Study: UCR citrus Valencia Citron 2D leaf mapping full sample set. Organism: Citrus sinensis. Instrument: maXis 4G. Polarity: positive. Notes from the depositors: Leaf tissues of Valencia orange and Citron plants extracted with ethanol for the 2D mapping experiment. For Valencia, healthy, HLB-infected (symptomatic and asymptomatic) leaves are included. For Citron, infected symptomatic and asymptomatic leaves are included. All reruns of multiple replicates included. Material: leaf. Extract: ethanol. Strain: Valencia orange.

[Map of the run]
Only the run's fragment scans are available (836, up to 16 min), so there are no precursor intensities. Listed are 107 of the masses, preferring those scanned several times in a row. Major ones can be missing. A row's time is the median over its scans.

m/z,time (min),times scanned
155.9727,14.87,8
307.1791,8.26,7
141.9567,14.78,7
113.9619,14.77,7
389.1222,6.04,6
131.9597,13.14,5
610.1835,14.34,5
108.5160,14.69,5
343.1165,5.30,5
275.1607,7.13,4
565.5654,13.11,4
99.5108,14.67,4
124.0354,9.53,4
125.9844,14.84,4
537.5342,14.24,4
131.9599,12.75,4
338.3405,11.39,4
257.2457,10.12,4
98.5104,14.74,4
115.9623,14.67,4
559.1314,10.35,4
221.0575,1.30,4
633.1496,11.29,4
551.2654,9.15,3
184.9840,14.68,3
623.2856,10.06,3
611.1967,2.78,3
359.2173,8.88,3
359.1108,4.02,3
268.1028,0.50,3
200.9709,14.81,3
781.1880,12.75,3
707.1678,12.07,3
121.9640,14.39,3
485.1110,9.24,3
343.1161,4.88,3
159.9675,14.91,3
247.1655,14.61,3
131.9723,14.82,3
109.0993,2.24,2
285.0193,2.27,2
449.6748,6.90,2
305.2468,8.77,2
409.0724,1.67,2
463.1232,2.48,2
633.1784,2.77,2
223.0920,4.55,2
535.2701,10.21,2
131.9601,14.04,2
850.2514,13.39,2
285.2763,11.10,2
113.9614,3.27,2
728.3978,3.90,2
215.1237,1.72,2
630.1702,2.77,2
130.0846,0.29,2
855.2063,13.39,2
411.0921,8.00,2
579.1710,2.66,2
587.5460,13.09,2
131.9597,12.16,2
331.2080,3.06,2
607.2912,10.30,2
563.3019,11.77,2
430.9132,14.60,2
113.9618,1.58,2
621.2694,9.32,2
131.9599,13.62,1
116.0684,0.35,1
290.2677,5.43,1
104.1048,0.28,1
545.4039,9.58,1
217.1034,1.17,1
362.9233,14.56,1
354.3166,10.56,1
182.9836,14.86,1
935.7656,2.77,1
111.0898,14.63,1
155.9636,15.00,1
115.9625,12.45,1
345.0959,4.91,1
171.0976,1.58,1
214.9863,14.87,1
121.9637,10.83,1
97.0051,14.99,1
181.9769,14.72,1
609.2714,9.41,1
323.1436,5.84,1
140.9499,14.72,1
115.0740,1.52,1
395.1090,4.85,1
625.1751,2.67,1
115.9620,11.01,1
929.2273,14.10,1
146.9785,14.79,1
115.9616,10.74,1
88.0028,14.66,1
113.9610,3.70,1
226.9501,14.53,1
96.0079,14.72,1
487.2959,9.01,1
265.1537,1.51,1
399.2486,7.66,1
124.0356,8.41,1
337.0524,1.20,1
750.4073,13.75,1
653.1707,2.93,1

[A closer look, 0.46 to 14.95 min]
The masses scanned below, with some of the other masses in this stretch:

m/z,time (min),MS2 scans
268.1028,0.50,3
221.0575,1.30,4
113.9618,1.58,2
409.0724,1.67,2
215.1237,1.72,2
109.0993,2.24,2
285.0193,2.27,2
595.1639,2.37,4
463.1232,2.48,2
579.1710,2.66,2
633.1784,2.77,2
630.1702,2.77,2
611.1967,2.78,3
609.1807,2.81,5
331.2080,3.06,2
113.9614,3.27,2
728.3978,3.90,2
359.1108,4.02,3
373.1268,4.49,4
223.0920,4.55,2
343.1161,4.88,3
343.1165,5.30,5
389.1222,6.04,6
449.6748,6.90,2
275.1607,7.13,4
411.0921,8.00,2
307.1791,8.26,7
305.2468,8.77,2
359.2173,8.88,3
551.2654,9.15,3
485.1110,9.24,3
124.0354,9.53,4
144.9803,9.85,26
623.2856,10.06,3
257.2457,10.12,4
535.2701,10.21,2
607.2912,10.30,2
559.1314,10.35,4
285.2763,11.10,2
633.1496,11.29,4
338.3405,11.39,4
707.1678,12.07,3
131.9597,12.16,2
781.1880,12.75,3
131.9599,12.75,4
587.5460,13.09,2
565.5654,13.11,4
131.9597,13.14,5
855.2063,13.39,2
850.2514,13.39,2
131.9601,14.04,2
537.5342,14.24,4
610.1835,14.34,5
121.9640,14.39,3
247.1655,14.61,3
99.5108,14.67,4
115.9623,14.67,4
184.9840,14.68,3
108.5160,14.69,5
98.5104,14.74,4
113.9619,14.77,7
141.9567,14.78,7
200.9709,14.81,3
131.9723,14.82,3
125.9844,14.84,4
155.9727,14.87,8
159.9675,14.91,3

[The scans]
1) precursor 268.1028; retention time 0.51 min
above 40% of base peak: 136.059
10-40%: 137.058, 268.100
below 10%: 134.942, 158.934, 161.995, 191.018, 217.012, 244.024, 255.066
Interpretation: Likely Adenosine, Nc1ncnc2c1ncn2C1OC(CO)C(O)C1O or a close isomer (C10H13N5O4, [M+H]+). A better scan would help confirm this.
Chance of each structure for C10H13N5O4 [M+H]+:
- 0.44 Adenosine, Nc1ncnc2c1ncn2C1OC(CO)C(O)C1O
- 0.56 something else
Peak assignments:
- 136.059 C4H10NO4+

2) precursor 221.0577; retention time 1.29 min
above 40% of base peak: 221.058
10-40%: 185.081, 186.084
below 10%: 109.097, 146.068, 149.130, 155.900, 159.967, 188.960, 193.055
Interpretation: Composition C10H10ClN4+; not identified further. A better scan would help confirm this.

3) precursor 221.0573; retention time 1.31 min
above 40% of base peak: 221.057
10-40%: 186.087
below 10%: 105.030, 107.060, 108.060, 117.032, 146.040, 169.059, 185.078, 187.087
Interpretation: Composition C10H10ClN4+; not identified further. A better scan would help confirm this.

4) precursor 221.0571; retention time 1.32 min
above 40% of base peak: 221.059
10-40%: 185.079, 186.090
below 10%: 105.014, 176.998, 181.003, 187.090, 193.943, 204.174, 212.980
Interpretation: Composition C10H10ClN4+; not identified further. A better scan would help confirm this.

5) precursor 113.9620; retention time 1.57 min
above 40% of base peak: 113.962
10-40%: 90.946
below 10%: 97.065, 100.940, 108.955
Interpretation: Likely inorganic or metal-containing ion.

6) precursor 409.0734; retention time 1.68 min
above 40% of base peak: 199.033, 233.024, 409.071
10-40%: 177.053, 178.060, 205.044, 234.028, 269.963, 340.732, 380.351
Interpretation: Best ion formula, uncertain: C16H18NaO11+.

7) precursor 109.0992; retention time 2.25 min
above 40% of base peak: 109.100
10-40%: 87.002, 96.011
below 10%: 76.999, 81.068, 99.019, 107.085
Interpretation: Mass differences fit C2H4 to 81.068. No formula scored well. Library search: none.

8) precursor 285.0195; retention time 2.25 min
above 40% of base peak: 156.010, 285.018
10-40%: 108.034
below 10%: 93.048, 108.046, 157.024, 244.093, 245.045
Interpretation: Likely Sulfachloropyridazine, Nc1ccc(S(=O)(=O)Nc2ccc(Cl)nn2)cc1 (C10H9ClN4O2S, [M+H]+). Likely class: Benzene and substituted derivatives.
Chance of each structure for C10H9ClN4O2S [M+H]+:
- 0.79 Sulfachloropyridazine, Nc1ccc(S(=O)(=O)Nc2ccc(Cl)nn2)cc1
- 0.11 Sulfaclozine, Nc1ccc(S(=O)(=O)Nc2cncc(Cl)n2)cc1
- 0.10 something else

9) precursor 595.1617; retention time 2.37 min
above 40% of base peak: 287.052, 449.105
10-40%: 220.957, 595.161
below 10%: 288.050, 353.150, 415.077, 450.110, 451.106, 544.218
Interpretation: Best ion formula, uncertain: C27H31O15+. Likely class: Flavonoids.
Peak assignments:
- 287.052 C15H11O6+
- 353.150 C25H21O2+
- 415.077 C24H15O7+
- 449.105 C21H21O11+
- 451.106 C17H23O14+
- 595.161 precursor

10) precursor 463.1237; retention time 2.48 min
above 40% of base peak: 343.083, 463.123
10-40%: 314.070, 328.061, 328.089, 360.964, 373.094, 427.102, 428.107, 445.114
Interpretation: Composition C22H23O11+; not identified further.

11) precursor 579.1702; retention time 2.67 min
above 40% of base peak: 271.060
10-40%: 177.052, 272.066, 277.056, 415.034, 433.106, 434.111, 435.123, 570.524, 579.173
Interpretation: Ion C27H31O14+, likely [M+H]+ of C27H30O14; structure open.

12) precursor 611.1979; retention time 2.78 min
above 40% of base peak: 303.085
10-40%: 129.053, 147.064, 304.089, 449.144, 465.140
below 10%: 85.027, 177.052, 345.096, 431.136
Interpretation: [M+H]+, C28H34O15, COc1ccc(C2CC(=O)c3c(O)cc(OC4OC(COC5OC(C)C(O)C(O)C5O)C(O)C(O)C4O)cc3O2)cc1O, Hesperidin [level 2] Alternative with the same formula: Neohesperidin (COc1ccc(C2CC(=O)c3c(O)cc(OC4OC(CO)C(O)C(O)C4OC4OC(C)C(O)C(O)C4O)cc3O2)cc1O). Compound class: Flavonoids.
Peak assignments:
- 147.064 C6H11O4+
- 303.085 C16H15O6+
- 345.096 C18H17O7+
- 431.136 C15H27O14+
- 449.144 C22H25O10+
- 465.140 C22H25O11+

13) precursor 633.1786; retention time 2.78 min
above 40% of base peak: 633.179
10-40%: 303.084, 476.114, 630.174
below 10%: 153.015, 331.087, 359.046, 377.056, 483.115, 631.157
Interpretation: Appears at about the same time as scan 12, and together they fit one molecule, C28H34O15, as [M+H]+ there and [M+Na]+ here. The ion is then C28H34NaO15+.
Peak assignments:
- 153.015 C5H6NaO4+
- 331.087 C10H19O12+
- 359.046 C10H15O14+
- 377.056 C10H17O15+
- 483.115 C21H23O13+
- 633.179 precursor

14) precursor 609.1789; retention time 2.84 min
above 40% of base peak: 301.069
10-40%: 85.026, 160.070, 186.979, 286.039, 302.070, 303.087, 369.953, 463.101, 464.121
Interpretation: Tentatively Diosmin, COc1ccc(-c2cc(=O)c3c(O)cc(OC4OC(COC5OC(C)C(O)C(O)C5O)C(O)C(O)C4O)cc3o2)cc1O or a related isomer (C28H32O15, [M+H]+). Likely class: Flavonoids.
Chance of each structure for C28H32O15 [M+H]+:
- 0.07 Diosmin, COc1ccc(-c2cc(=O)c3c(O)cc(OC4OC(COC5OC(C)C(O)C(O)C5O)C(O)C(O)C4O)cc3o2)cc1O
- 0.04 COc1ccc(-c2oc3cc(OC4OC(CO)C(O)C(O)C4OC4OC(C)C(O)C(O)C4O)cc(O)c3c(=O)c2O)cc1
- 0.89 something else
Peak assignments:
- 301.069 C16H13O6+
- 303.087 C16H15O6+
- 463.101 C25H19O9+

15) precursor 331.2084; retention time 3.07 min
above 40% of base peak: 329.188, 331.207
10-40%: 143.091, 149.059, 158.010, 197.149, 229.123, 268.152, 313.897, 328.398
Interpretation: Composition C15H32NaO6+; not identified further. This ion alone may not settle the call. Much of the strong signal is not assigned to this ion.

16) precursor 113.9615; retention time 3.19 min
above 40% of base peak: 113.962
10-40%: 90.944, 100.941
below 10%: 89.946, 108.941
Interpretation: Likely inorganic or metal-containing ion. A better scan would help confirm this.

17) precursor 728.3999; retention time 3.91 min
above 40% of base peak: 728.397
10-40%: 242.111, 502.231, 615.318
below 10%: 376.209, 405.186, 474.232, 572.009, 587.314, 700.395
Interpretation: Best ion formula, uncertain: C36H54N7O9+. A better scan would help confirm this.
Chance of each structure for C36H53N7O9 [M+H]+:
- 0.17 CC(C)CC1NC(=O)C(Cc2ccc(O)cc2)NC(=O)CNC(=O)C(CO)NC(=O)C2CCCN2C(=O)C2CCCN2C(=O)C(CC(C)C)NC1=O
- 0.07 Citrusin III, CC(C)CC1NC(=O)C2CCCN2C(=O)C(CO)NC(=O)CNC(=O)C(Cc2ccc(O)cc2)NC(=O)C2CCCN2C(=O)C(CC(C)C)NC1=O
- 0.76 something else
Peak assignments:
- 502.231 C24H32N5O7+
- 615.318 C35H43N4O6+
- 728.397 precursor

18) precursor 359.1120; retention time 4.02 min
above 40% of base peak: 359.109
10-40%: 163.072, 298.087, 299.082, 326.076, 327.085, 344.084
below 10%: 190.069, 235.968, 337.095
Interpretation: Ion C19H19O7+, likely [M+H]+ of C19H18O7; structure open.

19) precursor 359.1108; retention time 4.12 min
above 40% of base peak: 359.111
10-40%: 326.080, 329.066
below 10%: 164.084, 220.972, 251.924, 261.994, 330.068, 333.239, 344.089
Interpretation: Best ion formula, uncertain: C19H19O7+.

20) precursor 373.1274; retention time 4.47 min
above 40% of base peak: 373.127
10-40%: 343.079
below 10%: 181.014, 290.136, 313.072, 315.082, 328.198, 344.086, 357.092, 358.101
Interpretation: Ion C20H21O7+, likely [M+H]+ of C20H20O7; structure open. Likely class: Flavonoids.
Peak assignments:
- 181.014 C8H5O5+
- 313.072 C17H13O6+
- 343.079 C18H15O7+
- 373.127 precursor

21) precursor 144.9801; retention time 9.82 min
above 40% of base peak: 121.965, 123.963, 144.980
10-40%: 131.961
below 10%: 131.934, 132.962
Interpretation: Best ion formula, uncertain: C2H7ClO3P+. A better scan would help confirm this. Much of the strong signal is not assigned to this ion.

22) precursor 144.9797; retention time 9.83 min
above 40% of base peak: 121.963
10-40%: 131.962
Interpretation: Likely inorganic or metal-containing ion. A better scan would help confirm this.

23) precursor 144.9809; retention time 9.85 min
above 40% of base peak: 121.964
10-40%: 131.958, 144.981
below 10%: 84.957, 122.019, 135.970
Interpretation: Best ion formula, uncertain: C2H7ClO3P+. A better scan would help confirm this. Much of the strong signal is not assigned to this ion.

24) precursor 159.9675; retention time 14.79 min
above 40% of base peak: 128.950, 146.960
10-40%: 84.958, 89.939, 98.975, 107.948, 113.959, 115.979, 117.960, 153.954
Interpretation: Likely inorganic or metal-containing ion. A better scan would help confirm this.

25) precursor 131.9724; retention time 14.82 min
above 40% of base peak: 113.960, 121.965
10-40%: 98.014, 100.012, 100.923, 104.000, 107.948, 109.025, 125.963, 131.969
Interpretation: Reads as iron adduct ion (FeC2H6NO2+).

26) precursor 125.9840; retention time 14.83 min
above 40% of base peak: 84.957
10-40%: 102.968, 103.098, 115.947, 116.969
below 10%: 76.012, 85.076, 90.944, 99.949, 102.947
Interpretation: Likely inorganic or metal-containing ion.

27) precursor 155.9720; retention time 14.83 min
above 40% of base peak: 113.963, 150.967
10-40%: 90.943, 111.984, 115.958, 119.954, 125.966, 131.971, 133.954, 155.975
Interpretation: Likely inorganic or metal-containing ion. A better scan would help confirm this.

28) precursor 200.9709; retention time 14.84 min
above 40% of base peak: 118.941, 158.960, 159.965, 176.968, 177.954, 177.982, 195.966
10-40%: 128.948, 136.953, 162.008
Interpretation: Likely inorganic or metal-containing ion.

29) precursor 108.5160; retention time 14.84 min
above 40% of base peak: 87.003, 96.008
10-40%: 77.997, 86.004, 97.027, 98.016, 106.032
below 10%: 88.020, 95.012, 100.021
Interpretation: No formula scored well. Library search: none.

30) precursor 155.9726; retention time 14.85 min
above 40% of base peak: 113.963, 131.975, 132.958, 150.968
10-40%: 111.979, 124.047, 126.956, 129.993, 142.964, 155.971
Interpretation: Likely inorganic or metal-containing ion.

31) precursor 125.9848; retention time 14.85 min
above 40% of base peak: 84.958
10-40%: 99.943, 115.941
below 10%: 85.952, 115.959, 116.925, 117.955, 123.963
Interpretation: Likely inorganic or metal-containing ion.

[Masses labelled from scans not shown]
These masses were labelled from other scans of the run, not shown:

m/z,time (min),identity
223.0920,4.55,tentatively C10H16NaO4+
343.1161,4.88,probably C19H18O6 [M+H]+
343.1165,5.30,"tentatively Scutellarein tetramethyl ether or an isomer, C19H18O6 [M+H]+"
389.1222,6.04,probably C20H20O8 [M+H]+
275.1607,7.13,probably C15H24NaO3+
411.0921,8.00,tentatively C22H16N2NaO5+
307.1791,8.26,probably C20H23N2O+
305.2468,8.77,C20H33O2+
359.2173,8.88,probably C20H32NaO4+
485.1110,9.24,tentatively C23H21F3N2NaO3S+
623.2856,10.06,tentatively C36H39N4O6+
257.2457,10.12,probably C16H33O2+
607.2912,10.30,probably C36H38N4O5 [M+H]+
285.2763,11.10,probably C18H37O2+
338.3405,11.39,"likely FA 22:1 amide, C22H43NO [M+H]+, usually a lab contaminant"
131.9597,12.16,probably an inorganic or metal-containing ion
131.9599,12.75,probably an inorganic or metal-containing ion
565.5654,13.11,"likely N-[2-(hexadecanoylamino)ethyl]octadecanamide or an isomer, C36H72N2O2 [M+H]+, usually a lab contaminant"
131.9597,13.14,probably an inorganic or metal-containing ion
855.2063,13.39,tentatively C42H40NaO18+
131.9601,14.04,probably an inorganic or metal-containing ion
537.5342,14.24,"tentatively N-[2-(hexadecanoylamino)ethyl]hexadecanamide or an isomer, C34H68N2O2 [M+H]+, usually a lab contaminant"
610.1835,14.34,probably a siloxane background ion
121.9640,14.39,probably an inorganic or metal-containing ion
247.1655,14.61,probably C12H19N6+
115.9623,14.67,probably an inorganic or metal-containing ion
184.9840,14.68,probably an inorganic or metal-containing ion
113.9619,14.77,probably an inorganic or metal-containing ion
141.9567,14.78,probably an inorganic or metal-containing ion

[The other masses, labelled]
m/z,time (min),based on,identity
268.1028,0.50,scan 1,"likely Adenosine or an isomer, C10H13N5O4 [M+H]+"
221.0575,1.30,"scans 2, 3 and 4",probably C10H10ClN4+
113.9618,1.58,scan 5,probably an inorganic or metal-containing ion
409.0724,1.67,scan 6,tentatively C16H18NaO11+
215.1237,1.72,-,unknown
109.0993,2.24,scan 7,unknown
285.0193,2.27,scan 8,"likely Sulfachloropyridazine, C10H9ClN4O2S [M+H]+, often an added standard"
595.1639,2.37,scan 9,tentatively C27H31O15+
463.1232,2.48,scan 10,probably C22H23O11+
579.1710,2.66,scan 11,probably C27H30O14 [M+H]+
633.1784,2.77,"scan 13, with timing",probably [M+Na]+ of the molecule that gives 611.1967 (putatively Hesperidin or an isomer)
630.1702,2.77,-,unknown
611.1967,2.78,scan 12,"putatively Hesperidin or an isomer, C28H34O15 [M+H]+"
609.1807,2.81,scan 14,"tentatively Diosmin or an isomer, C28H32O15 [M+H]+"
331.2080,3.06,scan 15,probably C15H32NaO6+ (the spectrum may be mixed)
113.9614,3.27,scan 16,probably an inorganic or metal-containing ion
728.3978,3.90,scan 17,tentatively C36H54N7O9+
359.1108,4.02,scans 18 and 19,probably C19H18O7 [M+H]+
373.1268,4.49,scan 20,probably C20H20O7 [M+H]+
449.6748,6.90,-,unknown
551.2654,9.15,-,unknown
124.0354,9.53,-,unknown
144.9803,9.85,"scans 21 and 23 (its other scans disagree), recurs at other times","tentatively C2H7ClO3P+ (the spectrum may be mixed) (perhaps background, or a peak's tail)"
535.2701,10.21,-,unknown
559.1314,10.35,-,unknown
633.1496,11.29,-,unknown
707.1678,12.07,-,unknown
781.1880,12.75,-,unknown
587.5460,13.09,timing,"probably [M+Na]+ of the molecule that gives 565.5654 (likely N-[2-(hexadecanoylamino)ethyl]octadecanamide or an isomer), usually a lab contaminant"
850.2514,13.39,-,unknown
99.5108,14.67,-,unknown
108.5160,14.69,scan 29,unknown
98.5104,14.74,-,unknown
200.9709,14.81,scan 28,probably an inorganic or metal-containing ion
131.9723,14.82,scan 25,probably an iron adduct ion
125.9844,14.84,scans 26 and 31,probably an inorganic or metal-containing ion
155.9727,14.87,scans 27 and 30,probably an inorganic or metal-containing ion
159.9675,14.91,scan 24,probably an inorganic or metal-containing ion

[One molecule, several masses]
- At 2.78 min, 2 masses probably come from one molecule, putatively Hesperidin or an isomer (C28H34O15): 611.1967 [M+H]+ and 633.1784 [M+Na]+.
- At 13.11 min, 2 masses probably come from one molecule, likely N-[2-(hexadecanoylamino)ethyl]octadecanamide or an isomer (C36H72N2O2), usually a lab contaminant: 565.5654 [M+H]+ and 587.5460 [M+Na]+.